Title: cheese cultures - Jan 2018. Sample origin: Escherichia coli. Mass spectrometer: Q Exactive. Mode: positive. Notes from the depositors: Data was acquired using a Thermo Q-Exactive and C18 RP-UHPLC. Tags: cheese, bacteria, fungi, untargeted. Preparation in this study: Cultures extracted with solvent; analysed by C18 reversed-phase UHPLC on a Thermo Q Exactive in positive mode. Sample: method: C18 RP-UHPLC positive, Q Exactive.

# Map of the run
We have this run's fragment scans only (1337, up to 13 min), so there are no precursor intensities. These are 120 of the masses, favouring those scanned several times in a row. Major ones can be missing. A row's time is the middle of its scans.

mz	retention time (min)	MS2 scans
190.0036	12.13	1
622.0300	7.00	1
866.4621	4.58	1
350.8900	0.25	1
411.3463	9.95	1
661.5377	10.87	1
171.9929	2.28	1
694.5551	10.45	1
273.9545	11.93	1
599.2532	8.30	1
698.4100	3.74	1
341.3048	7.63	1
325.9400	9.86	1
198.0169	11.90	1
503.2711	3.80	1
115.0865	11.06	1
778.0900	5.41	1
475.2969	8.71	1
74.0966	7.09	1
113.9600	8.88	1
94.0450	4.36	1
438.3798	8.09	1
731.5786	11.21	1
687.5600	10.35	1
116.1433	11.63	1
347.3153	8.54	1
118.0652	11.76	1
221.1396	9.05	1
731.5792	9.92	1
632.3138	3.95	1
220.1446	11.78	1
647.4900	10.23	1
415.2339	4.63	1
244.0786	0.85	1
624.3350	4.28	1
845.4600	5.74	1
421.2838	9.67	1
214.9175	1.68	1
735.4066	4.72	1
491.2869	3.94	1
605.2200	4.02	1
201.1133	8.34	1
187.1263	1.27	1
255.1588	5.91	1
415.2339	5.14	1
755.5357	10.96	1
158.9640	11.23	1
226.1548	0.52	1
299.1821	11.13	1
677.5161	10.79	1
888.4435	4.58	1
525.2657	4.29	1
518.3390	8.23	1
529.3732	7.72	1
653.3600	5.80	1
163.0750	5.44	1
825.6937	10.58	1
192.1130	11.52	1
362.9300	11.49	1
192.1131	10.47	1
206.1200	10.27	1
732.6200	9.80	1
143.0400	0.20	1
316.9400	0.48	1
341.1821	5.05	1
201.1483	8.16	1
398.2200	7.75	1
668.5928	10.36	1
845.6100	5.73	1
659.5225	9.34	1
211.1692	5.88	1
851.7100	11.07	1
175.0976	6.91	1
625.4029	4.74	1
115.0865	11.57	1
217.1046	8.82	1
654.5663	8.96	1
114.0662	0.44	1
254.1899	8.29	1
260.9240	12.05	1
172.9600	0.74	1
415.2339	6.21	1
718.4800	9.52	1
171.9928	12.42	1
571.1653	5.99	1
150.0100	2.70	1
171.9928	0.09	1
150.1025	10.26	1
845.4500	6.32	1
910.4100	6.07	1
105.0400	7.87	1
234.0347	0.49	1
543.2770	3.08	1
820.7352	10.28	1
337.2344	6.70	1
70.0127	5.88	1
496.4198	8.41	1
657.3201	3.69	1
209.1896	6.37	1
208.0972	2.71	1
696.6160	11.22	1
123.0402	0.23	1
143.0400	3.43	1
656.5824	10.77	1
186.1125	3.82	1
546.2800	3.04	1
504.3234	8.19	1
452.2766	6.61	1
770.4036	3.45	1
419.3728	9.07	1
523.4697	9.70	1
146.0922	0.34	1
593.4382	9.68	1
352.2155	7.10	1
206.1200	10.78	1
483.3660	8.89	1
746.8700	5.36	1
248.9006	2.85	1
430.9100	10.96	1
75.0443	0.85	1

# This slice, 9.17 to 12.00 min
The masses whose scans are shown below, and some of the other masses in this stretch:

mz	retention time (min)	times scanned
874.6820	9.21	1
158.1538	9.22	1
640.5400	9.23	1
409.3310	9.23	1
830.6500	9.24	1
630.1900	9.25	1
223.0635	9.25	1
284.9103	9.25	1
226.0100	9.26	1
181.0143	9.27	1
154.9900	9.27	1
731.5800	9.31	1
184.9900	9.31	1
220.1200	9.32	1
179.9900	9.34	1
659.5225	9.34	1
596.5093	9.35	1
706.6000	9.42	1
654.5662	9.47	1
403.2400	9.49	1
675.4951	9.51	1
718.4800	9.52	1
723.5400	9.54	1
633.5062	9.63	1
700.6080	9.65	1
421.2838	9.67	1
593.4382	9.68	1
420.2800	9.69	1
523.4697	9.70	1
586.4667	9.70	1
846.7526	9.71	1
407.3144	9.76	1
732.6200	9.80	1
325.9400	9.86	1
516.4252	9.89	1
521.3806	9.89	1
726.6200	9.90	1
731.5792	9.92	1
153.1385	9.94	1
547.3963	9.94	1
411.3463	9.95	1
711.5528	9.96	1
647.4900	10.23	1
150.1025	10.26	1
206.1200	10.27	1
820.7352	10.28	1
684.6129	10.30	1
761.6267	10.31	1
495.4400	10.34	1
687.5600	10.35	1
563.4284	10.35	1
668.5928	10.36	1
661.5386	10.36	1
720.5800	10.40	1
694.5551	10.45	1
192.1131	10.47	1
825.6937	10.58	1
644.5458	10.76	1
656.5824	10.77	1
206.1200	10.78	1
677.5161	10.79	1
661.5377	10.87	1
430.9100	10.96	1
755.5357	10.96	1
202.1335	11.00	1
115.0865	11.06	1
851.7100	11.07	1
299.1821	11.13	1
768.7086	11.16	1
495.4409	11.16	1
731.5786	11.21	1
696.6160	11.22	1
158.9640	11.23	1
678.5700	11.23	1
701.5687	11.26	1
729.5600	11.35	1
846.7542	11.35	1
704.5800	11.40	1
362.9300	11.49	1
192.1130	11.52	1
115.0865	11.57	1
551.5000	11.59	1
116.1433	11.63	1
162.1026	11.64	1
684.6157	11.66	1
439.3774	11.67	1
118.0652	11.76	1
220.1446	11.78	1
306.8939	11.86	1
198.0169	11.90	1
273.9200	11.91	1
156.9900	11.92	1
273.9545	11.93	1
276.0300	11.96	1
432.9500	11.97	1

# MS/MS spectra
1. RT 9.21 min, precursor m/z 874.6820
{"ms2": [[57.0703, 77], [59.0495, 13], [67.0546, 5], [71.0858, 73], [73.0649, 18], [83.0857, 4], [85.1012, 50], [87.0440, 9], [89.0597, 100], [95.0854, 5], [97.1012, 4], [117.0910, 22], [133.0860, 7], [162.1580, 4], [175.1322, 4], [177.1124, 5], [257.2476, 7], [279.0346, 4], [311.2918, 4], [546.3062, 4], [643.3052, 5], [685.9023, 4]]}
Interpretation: By mass alone: 133.0860 C6H13O3+, 117.0910 C6H13O2+, 95.0854 C7H11+, 89.0597 C4H9O2+, 87.0440 C4H7O2+, 85.1012 C6H13+, 73.0649 C4H9O+, 71.0858 C5H11+, 59.0495 C3H7O+, 57.0703 C4H9+. Often a marker: 89.0597 (polyethylene glycol unit); isomers are possible.

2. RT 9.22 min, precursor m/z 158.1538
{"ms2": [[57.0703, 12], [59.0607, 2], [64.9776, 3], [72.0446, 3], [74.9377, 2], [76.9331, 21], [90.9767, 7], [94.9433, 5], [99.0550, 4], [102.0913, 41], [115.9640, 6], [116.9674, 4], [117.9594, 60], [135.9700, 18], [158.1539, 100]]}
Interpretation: C9H20NO+; most likely C9H19NO as [M+H]+. No structure assigned.

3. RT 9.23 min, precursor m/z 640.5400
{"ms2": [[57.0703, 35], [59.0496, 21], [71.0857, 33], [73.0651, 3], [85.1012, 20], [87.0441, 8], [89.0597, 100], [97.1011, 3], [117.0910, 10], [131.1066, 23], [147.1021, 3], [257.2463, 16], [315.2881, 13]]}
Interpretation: By mass alone: 131.1066 C7H15O2+, 117.0910 C6H13O2+, 89.0597 C4H9O2+, 87.0441 C4H7O2+, 85.1012 C6H13+, 71.0857 C5H11+, 59.0496 C3H7O+, 57.0703 C4H9+. Often a marker: 89.0597 (polyethylene glycol unit); isomers are possible.

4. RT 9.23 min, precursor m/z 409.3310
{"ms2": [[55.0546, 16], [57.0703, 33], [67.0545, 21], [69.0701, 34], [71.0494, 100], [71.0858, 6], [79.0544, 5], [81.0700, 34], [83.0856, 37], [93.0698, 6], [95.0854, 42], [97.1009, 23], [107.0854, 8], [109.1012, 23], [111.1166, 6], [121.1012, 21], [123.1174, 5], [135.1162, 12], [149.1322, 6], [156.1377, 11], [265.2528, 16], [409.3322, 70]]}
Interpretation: The ion is C25H45O4+.
Assigned peaks: m/z 55.0546 C4H7+; m/z 57.0703 C4H9+; m/z 67.0545 C5H7+; m/z 69.0701 C5H9+; m/z 71.0494 C4H7O+; m/z 71.0858 C5H11+; m/z 79.0544 C6H7+; m/z 81.0700 C6H9+; m/z 83.0856 C6H11+; m/z 93.0698 C7H9+; m/z 95.0854 C7H11+; m/z 97.1009 C7H13+; m/z 107.0854 C8H11+; m/z 109.1012 C8H13+; m/z 111.1166 C8H15+; m/z 121.1012 C9H13+; m/z 123.1174 C9H15+; m/z 135.1162 C10H15+; m/z 149.1322 C11H17+; m/z 265.2528 C18H33O+; m/z 409.3322 C25H45O4+ precursor

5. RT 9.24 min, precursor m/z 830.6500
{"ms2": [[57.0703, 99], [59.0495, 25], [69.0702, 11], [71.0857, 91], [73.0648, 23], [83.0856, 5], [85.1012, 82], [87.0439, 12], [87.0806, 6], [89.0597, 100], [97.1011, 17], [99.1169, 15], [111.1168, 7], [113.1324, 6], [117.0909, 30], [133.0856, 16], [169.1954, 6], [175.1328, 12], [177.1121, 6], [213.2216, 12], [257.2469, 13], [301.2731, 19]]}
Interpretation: Tentative composition C43H92NO13+.
Assigned peaks: m/z 57.0703 C4H9+; m/z 59.0495 C3H7O+; m/z 69.0702 C5H9+; m/z 71.0857 C5H11+; m/z 73.0648 C4H9O+; m/z 83.0856 C6H11+; m/z 85.1012 C6H13+; m/z 87.0439 C4H7O2+; m/z 87.0806 C5H11O+; m/z 89.0597 C4H9O2+; m/z 97.1011 C7H13+; m/z 99.1169 C7H15+; m/z 111.1168 C8H15+; m/z 113.1324 C8H17+; m/z 117.0909 C6H13O2+; m/z 133.0856 C6H13O3+; m/z 169.1954 C12H25+; m/z 175.1328 C9H19O3+; m/z 177.1121 C8H17O4+; m/z 213.2216 C14H29O+; m/z 257.2469 C16H33O2+; m/z 301.2731 C18H37O3+
Ranked candidates for C43H88O13 [M+NH4]+: 0.11 CCCCCCCCCCCCCOCC(C)OCC(C)OCC(C)OCC(C)OCC(C)OCC(C)OCCOCCOCCOCCOCCOCCO; 0.03 CCCCCCCCCCCCCCOCC(C)OCC(C)OCC(C)OCC(C)OCC(C)OCCOCCOCCOCCOCCOCCOCCO (in silico); 0.86 something else

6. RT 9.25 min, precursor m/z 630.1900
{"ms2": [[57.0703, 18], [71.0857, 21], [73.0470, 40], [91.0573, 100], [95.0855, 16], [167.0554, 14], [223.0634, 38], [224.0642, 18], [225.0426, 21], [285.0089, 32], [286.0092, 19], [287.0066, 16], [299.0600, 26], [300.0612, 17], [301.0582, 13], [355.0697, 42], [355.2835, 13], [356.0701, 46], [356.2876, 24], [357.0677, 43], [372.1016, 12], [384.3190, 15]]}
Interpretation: By mass alone: 95.0855 C7H11+, 71.0857 C5H11+, 57.0703 C4H9+.

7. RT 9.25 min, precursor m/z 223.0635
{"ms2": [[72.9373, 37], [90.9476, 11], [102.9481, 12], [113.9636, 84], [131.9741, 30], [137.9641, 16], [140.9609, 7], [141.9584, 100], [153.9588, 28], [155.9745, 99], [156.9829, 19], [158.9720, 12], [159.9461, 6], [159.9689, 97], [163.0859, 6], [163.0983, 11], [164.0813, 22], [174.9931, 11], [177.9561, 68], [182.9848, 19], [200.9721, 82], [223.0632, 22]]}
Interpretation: Reads as inorganic or metal-containing ion.

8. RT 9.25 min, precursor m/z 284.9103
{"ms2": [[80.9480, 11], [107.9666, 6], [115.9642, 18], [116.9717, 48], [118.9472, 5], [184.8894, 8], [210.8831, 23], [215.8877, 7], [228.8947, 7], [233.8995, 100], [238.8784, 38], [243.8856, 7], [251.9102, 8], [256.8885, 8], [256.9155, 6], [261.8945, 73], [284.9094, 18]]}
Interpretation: Reads as inorganic or metal-containing ion.

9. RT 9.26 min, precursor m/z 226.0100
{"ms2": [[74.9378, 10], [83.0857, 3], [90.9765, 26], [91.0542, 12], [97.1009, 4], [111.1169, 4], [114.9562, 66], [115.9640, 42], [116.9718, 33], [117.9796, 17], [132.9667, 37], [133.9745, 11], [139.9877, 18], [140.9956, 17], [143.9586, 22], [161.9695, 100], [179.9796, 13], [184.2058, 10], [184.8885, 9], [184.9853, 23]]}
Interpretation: Reads as inorganic or metal-containing ion.

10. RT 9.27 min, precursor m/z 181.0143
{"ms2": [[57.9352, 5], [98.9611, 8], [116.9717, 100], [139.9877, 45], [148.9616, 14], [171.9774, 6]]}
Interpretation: Reads as inorganic or metal-containing ion.

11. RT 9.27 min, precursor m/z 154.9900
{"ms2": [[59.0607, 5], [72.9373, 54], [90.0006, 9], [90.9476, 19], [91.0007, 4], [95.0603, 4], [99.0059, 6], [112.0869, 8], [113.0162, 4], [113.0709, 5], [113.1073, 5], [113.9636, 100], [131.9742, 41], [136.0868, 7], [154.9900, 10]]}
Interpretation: Reads as inorganic or metal-containing ion.

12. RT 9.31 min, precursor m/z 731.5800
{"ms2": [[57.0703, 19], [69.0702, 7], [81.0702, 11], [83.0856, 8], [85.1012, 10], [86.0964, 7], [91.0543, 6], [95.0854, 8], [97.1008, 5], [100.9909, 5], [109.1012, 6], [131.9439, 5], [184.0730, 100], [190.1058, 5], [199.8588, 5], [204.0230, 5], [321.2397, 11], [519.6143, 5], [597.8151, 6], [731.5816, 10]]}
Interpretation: By mass alone: 109.1012 C8H13+, 97.1008 C7H13+, 95.0854 C7H11+, 91.0543 C7H7+, 86.0964 C5H12N+, 85.1012 C6H13+, 83.0856 C6H11+, 81.0702 C6H9+, 69.0702 C5H9+, 57.0703 C4H9+.

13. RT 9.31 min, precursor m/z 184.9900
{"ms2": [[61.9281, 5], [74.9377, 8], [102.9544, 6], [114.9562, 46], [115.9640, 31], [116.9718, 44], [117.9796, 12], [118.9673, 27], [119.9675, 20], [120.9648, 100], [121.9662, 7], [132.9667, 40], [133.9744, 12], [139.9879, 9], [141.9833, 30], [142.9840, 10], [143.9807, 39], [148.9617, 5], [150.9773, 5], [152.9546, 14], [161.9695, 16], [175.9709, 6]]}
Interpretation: Reads as inorganic or metal-containing ion.

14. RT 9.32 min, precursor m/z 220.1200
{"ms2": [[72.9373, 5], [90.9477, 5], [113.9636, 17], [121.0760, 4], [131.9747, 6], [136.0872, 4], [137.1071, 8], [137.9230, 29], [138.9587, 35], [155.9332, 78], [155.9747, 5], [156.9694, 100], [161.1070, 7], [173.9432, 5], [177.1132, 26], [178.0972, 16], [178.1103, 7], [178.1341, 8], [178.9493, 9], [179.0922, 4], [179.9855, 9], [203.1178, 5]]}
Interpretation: Neutral losses: HNCO to 177.1132. By mass alone: 161.1070 C10H13N2+, 137.1071 C8H13N2+.

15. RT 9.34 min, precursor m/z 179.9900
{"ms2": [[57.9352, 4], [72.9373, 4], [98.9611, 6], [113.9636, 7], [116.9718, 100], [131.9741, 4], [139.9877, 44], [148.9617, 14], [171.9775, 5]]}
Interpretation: Reads as inorganic or metal-containing ion.

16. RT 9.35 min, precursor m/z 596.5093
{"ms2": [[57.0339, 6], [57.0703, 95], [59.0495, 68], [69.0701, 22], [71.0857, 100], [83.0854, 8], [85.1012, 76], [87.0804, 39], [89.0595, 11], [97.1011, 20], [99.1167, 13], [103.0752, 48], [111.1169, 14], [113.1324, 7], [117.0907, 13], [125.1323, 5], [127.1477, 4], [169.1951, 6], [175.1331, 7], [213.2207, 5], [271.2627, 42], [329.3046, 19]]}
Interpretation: [M+NH4]+ of C32H66O8; a weak lead is CCCCCCCCCCCCCOCC(C)OCC(C)OCC(C)OCC(C)OCC(C)OCCOCCO or something close to it.
Assigned peaks: m/z 57.0339 C3H5O+; m/z 57.0703 C4H9+; m/z 59.0495 C3H7O+; m/z 69.0701 C5H9+; m/z 71.0857 C5H11+; m/z 83.0854 C6H11+; m/z 85.1012 C6H13+; m/z 87.0804 C5H11O+; m/z 97.1011 C7H13+; m/z 99.1167 C7H15+; m/z 103.0752 C5H11O2+; m/z 111.1169 C8H15+; m/z 113.1324 C8H17+; m/z 117.0907 C6H13O2+; m/z 125.1323 C9H17+; m/z 169.1951 C12H25+; m/z 175.1331 C9H19O3+; m/z 213.2207 C14H29O+; m/z 271.2627 C17H35O2+
Ranked candidates for C32H66O8 [M+NH4]+: 0.25 CCCCCCCCCCCCCOCC(C)OCC(C)OCC(C)OCC(C)OCC(C)OCCOCCO; 0.03 CCCCCCCCCCCCCCOCC(C)OCC(C)OCC(C)OCC(C)OCCOCCOCCO; 0.72 something else

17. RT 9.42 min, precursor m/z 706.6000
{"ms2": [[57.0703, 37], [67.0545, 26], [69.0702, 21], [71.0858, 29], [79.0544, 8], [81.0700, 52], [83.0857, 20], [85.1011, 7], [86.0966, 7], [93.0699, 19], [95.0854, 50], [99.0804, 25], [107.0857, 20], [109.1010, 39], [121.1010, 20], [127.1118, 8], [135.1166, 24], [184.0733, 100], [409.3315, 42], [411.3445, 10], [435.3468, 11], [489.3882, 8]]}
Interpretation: By mass alone: 135.1166 C10H15+, 127.1118 C8H15O+, 121.1010 C9H13+, 109.1010 C8H13+, 107.0857 C8H11+, 99.0804 C6H11O+, 95.0854 C7H11+, 93.0699 C7H9+, 86.0966 C5H12N+, 85.1011 C6H13+, 83.0857 C6H11+, 81.0700 C6H9+, 79.0544 C6H7+, 71.0858 C5H11+, 69.0702 C5H9+, 67.0545 C5H7+, 57.0703 C4H9+.

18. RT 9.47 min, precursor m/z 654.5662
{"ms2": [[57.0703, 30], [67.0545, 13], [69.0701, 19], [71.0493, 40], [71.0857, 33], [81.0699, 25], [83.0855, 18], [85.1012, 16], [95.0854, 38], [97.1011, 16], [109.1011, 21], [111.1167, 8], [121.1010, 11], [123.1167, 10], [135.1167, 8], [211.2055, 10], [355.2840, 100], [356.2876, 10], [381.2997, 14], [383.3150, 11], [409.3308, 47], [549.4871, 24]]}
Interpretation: Lipid: TG 36:1 (C39H72O6, [M+NH4]+).
Assigned peaks: m/z 57.0703 C4H9+; m/z 67.0545 C5H7+; m/z 69.0701 C5H9+; m/z 71.0493 C4H7O+; m/z 71.0857 C5H11+; m/z 81.0699 C6H9+; m/z 83.0855 C6H11+; m/z 85.1012 C6H13+; m/z 95.0854 C7H11+; m/z 97.1011 C7H13+; m/z 109.1011 C8H13+; m/z 111.1167 C8H15+; m/z 121.1010 C9H13+; m/z 123.1167 C9H15+; m/z 135.1167 C10H15+; m/z 211.2055 C14H27O+; m/z 355.2840 C21H39O4+; m/z 381.2997 C23H41O4+; m/z 383.3150 C23H43O4+; m/z 409.3308 C25H45O4+; m/z 549.4871 C35H65O4+

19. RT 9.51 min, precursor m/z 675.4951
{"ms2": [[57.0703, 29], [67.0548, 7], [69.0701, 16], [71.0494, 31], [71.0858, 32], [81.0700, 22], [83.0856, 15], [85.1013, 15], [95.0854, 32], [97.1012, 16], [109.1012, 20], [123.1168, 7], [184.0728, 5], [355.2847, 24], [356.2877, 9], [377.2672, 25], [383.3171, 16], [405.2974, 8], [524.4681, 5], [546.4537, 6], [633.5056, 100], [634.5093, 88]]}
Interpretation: Appears at about the same time as scan 18, and the two masses fit one molecule, C39H72O6, as [M+NH4]+ there and [M+K]+ here. That would make the ion C39H72KO6+.
Assigned peaks: m/z 57.0703 C4H9+; m/z 67.0548 C5H7+; m/z 69.0701 C5H9+; m/z 71.0494 C4H7O+; m/z 71.0858 C5H11+; m/z 81.0700 C6H9+; m/z 83.0856 C6H11+; m/z 85.1013 C6H13+; m/z 95.0854 C7H11+; m/z 97.1012 C7H13+; m/z 109.1012 C8H13+; m/z 123.1168 C9H15+; m/z 355.2847 C21H39O4+; m/z 377.2672 C23H37O4+

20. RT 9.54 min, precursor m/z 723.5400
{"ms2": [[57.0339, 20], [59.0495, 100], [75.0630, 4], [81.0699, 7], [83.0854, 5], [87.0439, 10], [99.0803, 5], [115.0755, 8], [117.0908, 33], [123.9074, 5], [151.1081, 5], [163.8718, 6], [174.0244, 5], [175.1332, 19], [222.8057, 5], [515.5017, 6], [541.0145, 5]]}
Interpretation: Tentative formulas, best first: C42H75O9+, score 0.77. The first would be C42H74O9 as [M+H]+. If C42H75O9+: fragments: 515.5017 C32H67O4+, 175.1332 C9H19O3+, 117.0908 C6H13O2+, 115.0755 C6H11O2+, 99.0803 C6H11O+, 87.0439 C4H7O2+, 83.0854 C6H11+, 81.0699 C6H9+, 59.0495 C3H7O+, 57.0339 C3H5O+.

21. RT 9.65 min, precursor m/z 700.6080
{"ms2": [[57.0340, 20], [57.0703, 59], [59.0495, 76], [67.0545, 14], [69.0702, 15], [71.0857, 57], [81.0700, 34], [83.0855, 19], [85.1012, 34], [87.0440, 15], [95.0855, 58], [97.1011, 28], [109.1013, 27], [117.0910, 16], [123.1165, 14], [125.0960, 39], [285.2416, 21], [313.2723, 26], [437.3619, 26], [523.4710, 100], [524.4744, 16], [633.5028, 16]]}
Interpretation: Tentative composition C41H82NO7+.
Assigned peaks: m/z 57.0340 C3H5O+; m/z 57.0703 C4H9+; m/z 59.0495 C3H7O+; m/z 67.0545 C5H7+; m/z 69.0702 C5H9+; m/z 71.0857 C5H11+; m/z 81.0700 C6H9+; m/z 83.0855 C6H11+; m/z 85.1012 C6H13+; m/z 87.0440 C4H7O2+; m/z 95.0855 C7H11+; m/z 97.1011 C7H13+; m/z 109.1013 C8H13+; m/z 117.0910 C6H13O2+; m/z 123.1165 C9H15+; m/z 125.0960 C8H13O+; m/z 285.2416 C17H33O3+; m/z 313.2723 C19H37O3+; m/z 523.4710 C33H63O4+

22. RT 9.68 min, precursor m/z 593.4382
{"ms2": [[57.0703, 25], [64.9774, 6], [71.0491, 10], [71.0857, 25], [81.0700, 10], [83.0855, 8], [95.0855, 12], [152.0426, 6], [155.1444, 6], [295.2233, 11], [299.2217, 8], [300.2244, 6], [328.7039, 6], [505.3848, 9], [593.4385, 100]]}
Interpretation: Tentative composition C33H62NaO7+. This ion alone may not settle the call.
Assigned peaks: m/z 57.0703 C4H9+; m/z 71.0491 C4H7O+; m/z 71.0857 C5H11+; m/z 81.0700 C6H9+; m/z 83.0855 C6H11+; m/z 95.0855 C7H11+; m/z 295.2233 C16H32NaO3+; m/z 299.2217 C17H31O4+; m/z 505.3848 C29H54NaO5+ (loss of C4H8O2); m/z 593.4385 C33H62NaO7+ precursor

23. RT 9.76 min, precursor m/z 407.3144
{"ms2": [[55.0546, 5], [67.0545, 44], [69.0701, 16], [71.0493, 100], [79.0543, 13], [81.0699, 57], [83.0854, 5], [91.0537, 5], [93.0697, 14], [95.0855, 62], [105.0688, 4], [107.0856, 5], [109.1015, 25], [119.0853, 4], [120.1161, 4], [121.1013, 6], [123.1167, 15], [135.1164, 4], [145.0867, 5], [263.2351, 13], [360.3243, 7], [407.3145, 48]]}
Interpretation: Tentative composition C25H43O4+.
Assigned peaks: m/z 55.0546 C4H7+; m/z 67.0545 C5H7+; m/z 69.0701 C5H9+; m/z 71.0493 C4H7O+; m/z 79.0543 C6H7+; m/z 81.0699 C6H9+; m/z 83.0854 C6H11+; m/z 91.0537 C7H7+; m/z 93.0697 C7H9+; m/z 95.0855 C7H11+; m/z 107.0856 C8H11+; m/z 109.1015 C8H13+; m/z 119.0853 C9H11+; m/z 121.1013 C9H13+; m/z 123.1167 C9H15+; m/z 145.0867 C7H13O3+; m/z 407.3145 C25H43O4+ precursor

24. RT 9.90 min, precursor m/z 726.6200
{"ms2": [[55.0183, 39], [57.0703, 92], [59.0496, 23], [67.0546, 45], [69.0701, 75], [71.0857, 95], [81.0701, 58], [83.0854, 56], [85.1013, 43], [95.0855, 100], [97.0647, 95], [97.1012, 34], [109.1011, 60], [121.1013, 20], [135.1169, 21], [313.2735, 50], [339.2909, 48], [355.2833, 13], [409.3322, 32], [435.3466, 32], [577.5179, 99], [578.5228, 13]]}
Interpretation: Tentative composition C43H84NO7+. This ion alone may not settle the call.
Assigned peaks: m/z 55.0183 C3H3O+; m/z 57.0703 C4H9+; m/z 59.0496 C3H7O+; m/z 67.0546 C5H7+; m/z 69.0701 C5H9+; m/z 71.0857 C5H11+; m/z 81.0701 C6H9+; m/z 83.0854 C6H11+; m/z 85.1013 C6H13+; m/z 95.0855 C7H11+; m/z 97.0647 C6H9O+; m/z 97.1012 C7H13+; m/z 109.1011 C8H13+; m/z 121.1013 C9H13+; m/z 135.1169 C10H15+; m/z 313.2735 C19H37O3+; m/z 339.2909 C24H37N+•; m/z 355.2833 C21H39O4+; m/z 409.3322 C25H45O4+; m/z 577.5179 C37H69O4+

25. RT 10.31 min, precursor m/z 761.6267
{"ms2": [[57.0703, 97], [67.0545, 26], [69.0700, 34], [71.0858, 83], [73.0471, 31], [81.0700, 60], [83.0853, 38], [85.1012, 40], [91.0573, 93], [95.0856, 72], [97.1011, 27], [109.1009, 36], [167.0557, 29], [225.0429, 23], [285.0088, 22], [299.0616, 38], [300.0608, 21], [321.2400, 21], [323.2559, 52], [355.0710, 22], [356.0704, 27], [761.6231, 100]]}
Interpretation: By mass alone: 109.1009 C8H13+, 97.1011 C7H13+, 95.0856 C7H11+, 85.1012 C6H13+, 83.0853 C6H11+, 81.0700 C6H9+, 71.0858 C5H11+, 69.0700 C5H9+, 67.0545 C5H7+, 57.0703 C4H9+.

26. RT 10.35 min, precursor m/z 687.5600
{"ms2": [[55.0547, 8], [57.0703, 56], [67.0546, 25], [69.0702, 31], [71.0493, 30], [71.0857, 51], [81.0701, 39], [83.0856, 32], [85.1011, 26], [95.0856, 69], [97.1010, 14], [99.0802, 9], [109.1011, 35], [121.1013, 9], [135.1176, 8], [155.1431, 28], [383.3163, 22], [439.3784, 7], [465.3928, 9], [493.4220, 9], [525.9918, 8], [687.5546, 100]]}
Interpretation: By mass alone: 155.1431 C10H19O+, 121.1013 C9H13+, 109.1011 C8H13+, 99.0802 C6H11O+, 97.1010 C7H13+, 95.0856 C7H11+, 85.1011 C6H13+, 83.0856 C6H11+, 81.0701 C6H9+, 71.0857 C5H11+, 71.0493 C4H7O+, 69.0702 C5H9+, 67.0546 C5H7+, 57.0703 C4H9+, 55.0547 C4H7+.

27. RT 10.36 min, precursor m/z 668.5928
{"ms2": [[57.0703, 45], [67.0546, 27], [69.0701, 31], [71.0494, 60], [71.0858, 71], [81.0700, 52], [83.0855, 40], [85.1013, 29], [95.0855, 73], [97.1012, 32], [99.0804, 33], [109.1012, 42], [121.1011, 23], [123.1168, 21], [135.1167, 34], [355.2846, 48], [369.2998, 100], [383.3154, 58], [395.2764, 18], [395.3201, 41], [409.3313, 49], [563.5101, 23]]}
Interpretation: By mass alone: 135.1167 C10H15+, 123.1168 C9H15+, 121.1011 C9H13+, 109.1012 C8H13+, 99.0804 C6H11O+, 97.1012 C7H13+, 95.0855 C7H11+, 85.1013 C6H13+, 83.0855 C6H11+, 81.0700 C6H9+, 71.0858 C5H11+, 71.0494 C4H7O+, 69.0701 C5H9+, 67.0546 C5H7+, 57.0703 C4H9+. Tentative formulas, best first: C39H78N3O5+, score 0.14.

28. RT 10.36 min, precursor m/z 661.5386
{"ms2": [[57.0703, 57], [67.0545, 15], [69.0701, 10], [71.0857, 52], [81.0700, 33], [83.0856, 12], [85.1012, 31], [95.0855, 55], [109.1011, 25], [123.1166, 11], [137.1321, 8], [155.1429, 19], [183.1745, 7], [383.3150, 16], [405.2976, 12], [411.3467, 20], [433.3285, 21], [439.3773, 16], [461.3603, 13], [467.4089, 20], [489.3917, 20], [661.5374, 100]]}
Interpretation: C39H74NaO6+; most likely C39H74O6 as [M+Na]+. No structure assigned. Likely class: Glycerolipids.
Assigned peaks: m/z 57.0703 C4H9+; m/z 67.0545 C5H7+; m/z 69.0701 C5H9+; m/z 71.0857 C5H11+; m/z 81.0700 C6H9+; m/z 83.0856 C6H11+; m/z 85.1012 C6H13+; m/z 95.0855 C7H11+; m/z 109.1011 C8H13+; m/z 123.1166 C9H15+; m/z 137.1321 C10H17+; m/z 155.1429 C10H19O+; m/z 183.1745 C12H23O+; m/z 383.3150 C23H43O4+; m/z 405.2976 C23H42NaO4+; m/z 411.3467 C25H47O4+; m/z 433.3285 C25H46NaO4+; m/z 461.3603 C27H50NaO4+; m/z 489.3917 C29H54NaO4+; m/z 661.5374 C39H74NaO6+ precursor

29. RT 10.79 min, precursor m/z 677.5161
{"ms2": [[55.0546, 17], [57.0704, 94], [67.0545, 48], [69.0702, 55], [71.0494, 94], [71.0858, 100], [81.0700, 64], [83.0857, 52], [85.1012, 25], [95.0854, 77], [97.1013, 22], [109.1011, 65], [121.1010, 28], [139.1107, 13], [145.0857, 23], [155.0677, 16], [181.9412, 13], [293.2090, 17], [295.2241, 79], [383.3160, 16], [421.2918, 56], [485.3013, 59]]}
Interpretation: By mass alone: 145.0857 C7H13O3+, 121.1010 C9H13+, 109.1011 C8H13+, 97.1013 C7H13+, 95.0854 C7H11+, 85.1012 C6H13+, 83.0857 C6H11+, 81.0700 C6H9+, 71.0858 C5H11+, 71.0494 C4H7O+, 69.0702 C5H9+, 67.0545 C5H7+, 57.0704 C4H9+, 55.0546 C4H7+.

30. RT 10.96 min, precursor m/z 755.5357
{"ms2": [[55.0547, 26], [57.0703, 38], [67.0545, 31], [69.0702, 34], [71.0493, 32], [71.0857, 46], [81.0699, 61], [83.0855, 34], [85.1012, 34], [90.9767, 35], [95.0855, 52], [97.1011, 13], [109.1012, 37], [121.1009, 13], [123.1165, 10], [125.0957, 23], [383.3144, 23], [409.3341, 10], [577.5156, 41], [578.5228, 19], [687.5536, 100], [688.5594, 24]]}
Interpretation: By mass alone: 123.1165 C9H15+, 121.1009 C9H13+, 109.1012 C8H13+, 97.1011 C7H13+, 95.0855 C7H11+, 85.1012 C6H13+, 83.0855 C6H11+, 81.0699 C6H9+, 71.0857 C5H11+, 71.0493 C4H7O+, 69.0702 C5H9+, 67.0545 C5H7+, 57.0703 C4H9+, 55.0547 C4H7+.

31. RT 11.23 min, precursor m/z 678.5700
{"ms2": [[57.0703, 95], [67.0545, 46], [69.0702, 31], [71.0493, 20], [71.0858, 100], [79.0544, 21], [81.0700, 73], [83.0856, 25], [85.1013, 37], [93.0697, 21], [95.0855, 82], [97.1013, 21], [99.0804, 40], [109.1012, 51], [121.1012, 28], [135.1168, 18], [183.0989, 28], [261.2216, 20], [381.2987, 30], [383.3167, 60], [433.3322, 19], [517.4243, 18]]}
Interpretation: Tentative composition C41H76NO6+.
Assigned peaks: m/z 57.0703 C4H9+; m/z 67.0545 C5H7+; m/z 69.0702 C5H9+; m/z 71.0493 C4H7O+; m/z 71.0858 C5H11+; m/z 79.0544 C6H7+; m/z 81.0700 C6H9+; m/z 83.0856 C6H11+; m/z 85.1013 C6H13+; m/z 93.0697 C7H9+; m/z 95.0855 C7H11+; m/z 97.1013 C7H13+; m/z 99.0804 C6H11O+; m/z 109.1012 C8H13+; m/z 121.1012 C9H13+; m/z 135.1168 C10H15+; m/z 261.2216 C18H29O+; m/z 381.2987 C23H41O4+; m/z 383.3167 C23H43O4+; m/z 433.3322 C27H45O4+; m/z 517.4243 C33H57O4+

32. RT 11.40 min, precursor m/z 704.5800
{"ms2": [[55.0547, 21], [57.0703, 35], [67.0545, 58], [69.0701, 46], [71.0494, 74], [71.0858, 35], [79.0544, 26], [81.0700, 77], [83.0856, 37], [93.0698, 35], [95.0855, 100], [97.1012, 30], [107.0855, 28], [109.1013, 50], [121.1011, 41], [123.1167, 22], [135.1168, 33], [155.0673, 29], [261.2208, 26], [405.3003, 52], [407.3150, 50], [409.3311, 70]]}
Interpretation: Tentative composition C43H78NO6+.
Assigned peaks: m/z 55.0547 C4H7+; m/z 57.0703 C4H9+; m/z 67.0545 C5H7+; m/z 69.0701 C5H9+; m/z 71.0494 C4H7O+; m/z 71.0858 C5H11+; m/z 79.0544 C6H7+; m/z 81.0700 C6H9+; m/z 83.0856 C6H11+; m/z 93.0698 C7H9+; m/z 95.0855 C7H11+; m/z 97.1012 C7H13+; m/z 107.0855 C8H11+; m/z 109.1013 C8H13+; m/z 121.1011 C9H13+; m/z 123.1167 C9H15+; m/z 135.1168 C10H15+; m/z 261.2208 C18H29O+; m/z 405.3003 C25H41O4+; m/z 407.3150 C25H43O4+; m/z 409.3311 C25H45O4+

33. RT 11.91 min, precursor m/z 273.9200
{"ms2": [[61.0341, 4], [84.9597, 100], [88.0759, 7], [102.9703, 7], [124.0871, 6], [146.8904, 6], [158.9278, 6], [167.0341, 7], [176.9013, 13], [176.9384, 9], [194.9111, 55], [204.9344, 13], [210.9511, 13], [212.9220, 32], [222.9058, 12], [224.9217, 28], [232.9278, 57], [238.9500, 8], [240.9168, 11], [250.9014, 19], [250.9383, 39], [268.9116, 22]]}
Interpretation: Reads as inorganic or metal-containing ion.

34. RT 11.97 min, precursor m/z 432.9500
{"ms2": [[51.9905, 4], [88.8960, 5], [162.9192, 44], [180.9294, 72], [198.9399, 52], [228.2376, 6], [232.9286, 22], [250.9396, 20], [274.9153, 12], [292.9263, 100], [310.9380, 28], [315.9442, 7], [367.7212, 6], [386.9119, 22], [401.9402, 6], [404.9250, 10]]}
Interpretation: Reads as inorganic or metal-containing ion.

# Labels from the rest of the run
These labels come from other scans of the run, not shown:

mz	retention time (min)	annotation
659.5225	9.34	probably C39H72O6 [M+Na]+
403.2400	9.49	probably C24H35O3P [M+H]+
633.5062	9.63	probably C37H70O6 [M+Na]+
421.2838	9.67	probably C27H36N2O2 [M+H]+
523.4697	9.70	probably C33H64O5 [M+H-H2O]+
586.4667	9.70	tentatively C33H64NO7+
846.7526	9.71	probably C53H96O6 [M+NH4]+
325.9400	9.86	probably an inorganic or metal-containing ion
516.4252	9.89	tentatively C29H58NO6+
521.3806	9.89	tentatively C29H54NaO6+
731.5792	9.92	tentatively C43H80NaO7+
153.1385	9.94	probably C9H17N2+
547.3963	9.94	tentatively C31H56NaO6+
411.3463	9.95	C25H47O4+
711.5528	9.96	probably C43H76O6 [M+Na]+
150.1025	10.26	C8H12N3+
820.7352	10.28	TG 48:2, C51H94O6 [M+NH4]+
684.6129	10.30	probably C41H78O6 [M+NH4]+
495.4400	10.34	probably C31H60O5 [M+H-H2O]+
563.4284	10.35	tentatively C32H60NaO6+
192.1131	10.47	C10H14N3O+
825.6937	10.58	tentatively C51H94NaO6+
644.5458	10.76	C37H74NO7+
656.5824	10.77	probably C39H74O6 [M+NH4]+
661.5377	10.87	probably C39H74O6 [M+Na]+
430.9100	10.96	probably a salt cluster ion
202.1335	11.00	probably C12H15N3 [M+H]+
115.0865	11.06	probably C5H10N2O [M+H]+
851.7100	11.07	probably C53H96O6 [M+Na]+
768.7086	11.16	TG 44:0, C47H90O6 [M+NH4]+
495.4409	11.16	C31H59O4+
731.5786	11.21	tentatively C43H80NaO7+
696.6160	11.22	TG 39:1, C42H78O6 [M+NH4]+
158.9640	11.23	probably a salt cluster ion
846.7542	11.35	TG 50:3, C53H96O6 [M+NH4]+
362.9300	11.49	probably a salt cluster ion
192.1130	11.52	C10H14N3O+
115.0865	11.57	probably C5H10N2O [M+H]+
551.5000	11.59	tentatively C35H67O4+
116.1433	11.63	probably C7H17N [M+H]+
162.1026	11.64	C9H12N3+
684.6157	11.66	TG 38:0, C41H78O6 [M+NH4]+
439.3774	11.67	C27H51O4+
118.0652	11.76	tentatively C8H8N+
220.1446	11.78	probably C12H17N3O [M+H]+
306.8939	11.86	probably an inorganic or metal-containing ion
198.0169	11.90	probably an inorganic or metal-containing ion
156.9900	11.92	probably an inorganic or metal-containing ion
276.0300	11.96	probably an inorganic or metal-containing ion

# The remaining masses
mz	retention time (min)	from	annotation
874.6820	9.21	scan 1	no label
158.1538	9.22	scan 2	probably C9H19NO [M+H]+
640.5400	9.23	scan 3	no label
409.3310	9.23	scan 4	C25H45O4+
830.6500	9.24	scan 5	tentatively C43H92NO13+
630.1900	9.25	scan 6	no label
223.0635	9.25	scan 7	probably an inorganic or metal-containing ion
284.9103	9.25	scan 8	probably an inorganic or metal-containing ion
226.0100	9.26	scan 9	probably an inorganic or metal-containing ion
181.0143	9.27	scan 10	probably an inorganic or metal-containing ion
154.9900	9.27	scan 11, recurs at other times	probably an inorganic or metal-containing ion (perhaps background, or a peak's tail)
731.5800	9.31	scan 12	no label
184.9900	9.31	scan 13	probably an inorganic or metal-containing ion
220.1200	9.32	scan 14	no label
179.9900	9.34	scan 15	probably an inorganic or metal-containing ion
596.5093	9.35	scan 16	tentatively CCCCCCCCCCCCCOCC(C)OCC(C)OCC(C)OCC(C)OCC(C)OCCOCCO or an isomer, C32H66O8 [M+NH4]+, usually a lab contaminant
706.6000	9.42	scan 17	no label
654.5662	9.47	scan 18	TG 36:1, C39H72O6 [M+NH4]+
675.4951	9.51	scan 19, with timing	probably [M+K]+ of the molecule that gives 654.5662 (TG 36:1)
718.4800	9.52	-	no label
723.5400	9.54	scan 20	no label
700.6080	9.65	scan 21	tentatively C41H82NO7+
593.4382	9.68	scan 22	tentatively C33H62NaO7+
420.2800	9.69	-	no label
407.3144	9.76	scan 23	tentatively C25H43O4+
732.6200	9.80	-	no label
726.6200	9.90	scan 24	tentatively C43H84NO7+
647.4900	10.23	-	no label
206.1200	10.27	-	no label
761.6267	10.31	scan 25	no label
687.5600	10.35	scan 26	no label
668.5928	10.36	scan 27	no label
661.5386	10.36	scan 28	probably C39H74O6 [M+Na]+
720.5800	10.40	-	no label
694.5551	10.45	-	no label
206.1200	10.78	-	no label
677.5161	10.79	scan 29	no label
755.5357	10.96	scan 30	no label
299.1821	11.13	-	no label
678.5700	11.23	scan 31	tentatively C41H76NO6+
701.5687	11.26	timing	probably [M+Na]+ of the molecule that gives 696.6160 (TG 39:1)
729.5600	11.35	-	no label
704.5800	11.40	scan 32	tentatively C43H78NO6+
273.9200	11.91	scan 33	probably an inorganic or metal-containing ion
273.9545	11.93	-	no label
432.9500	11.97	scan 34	probably an inorganic or metal-containing ion

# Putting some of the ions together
- At 9.47 min, 2 masses probably come from one molecule, TG 36:1 (C39H72O6): 654.5662 [M+NH4]+ and 675.4951 [M+K]+.
- At 11.22 min, 2 masses probably come from one molecule, TG 39:1 (C42H78O6): 696.6160 [M+NH4]+ and 701.5687 [M+Na]+.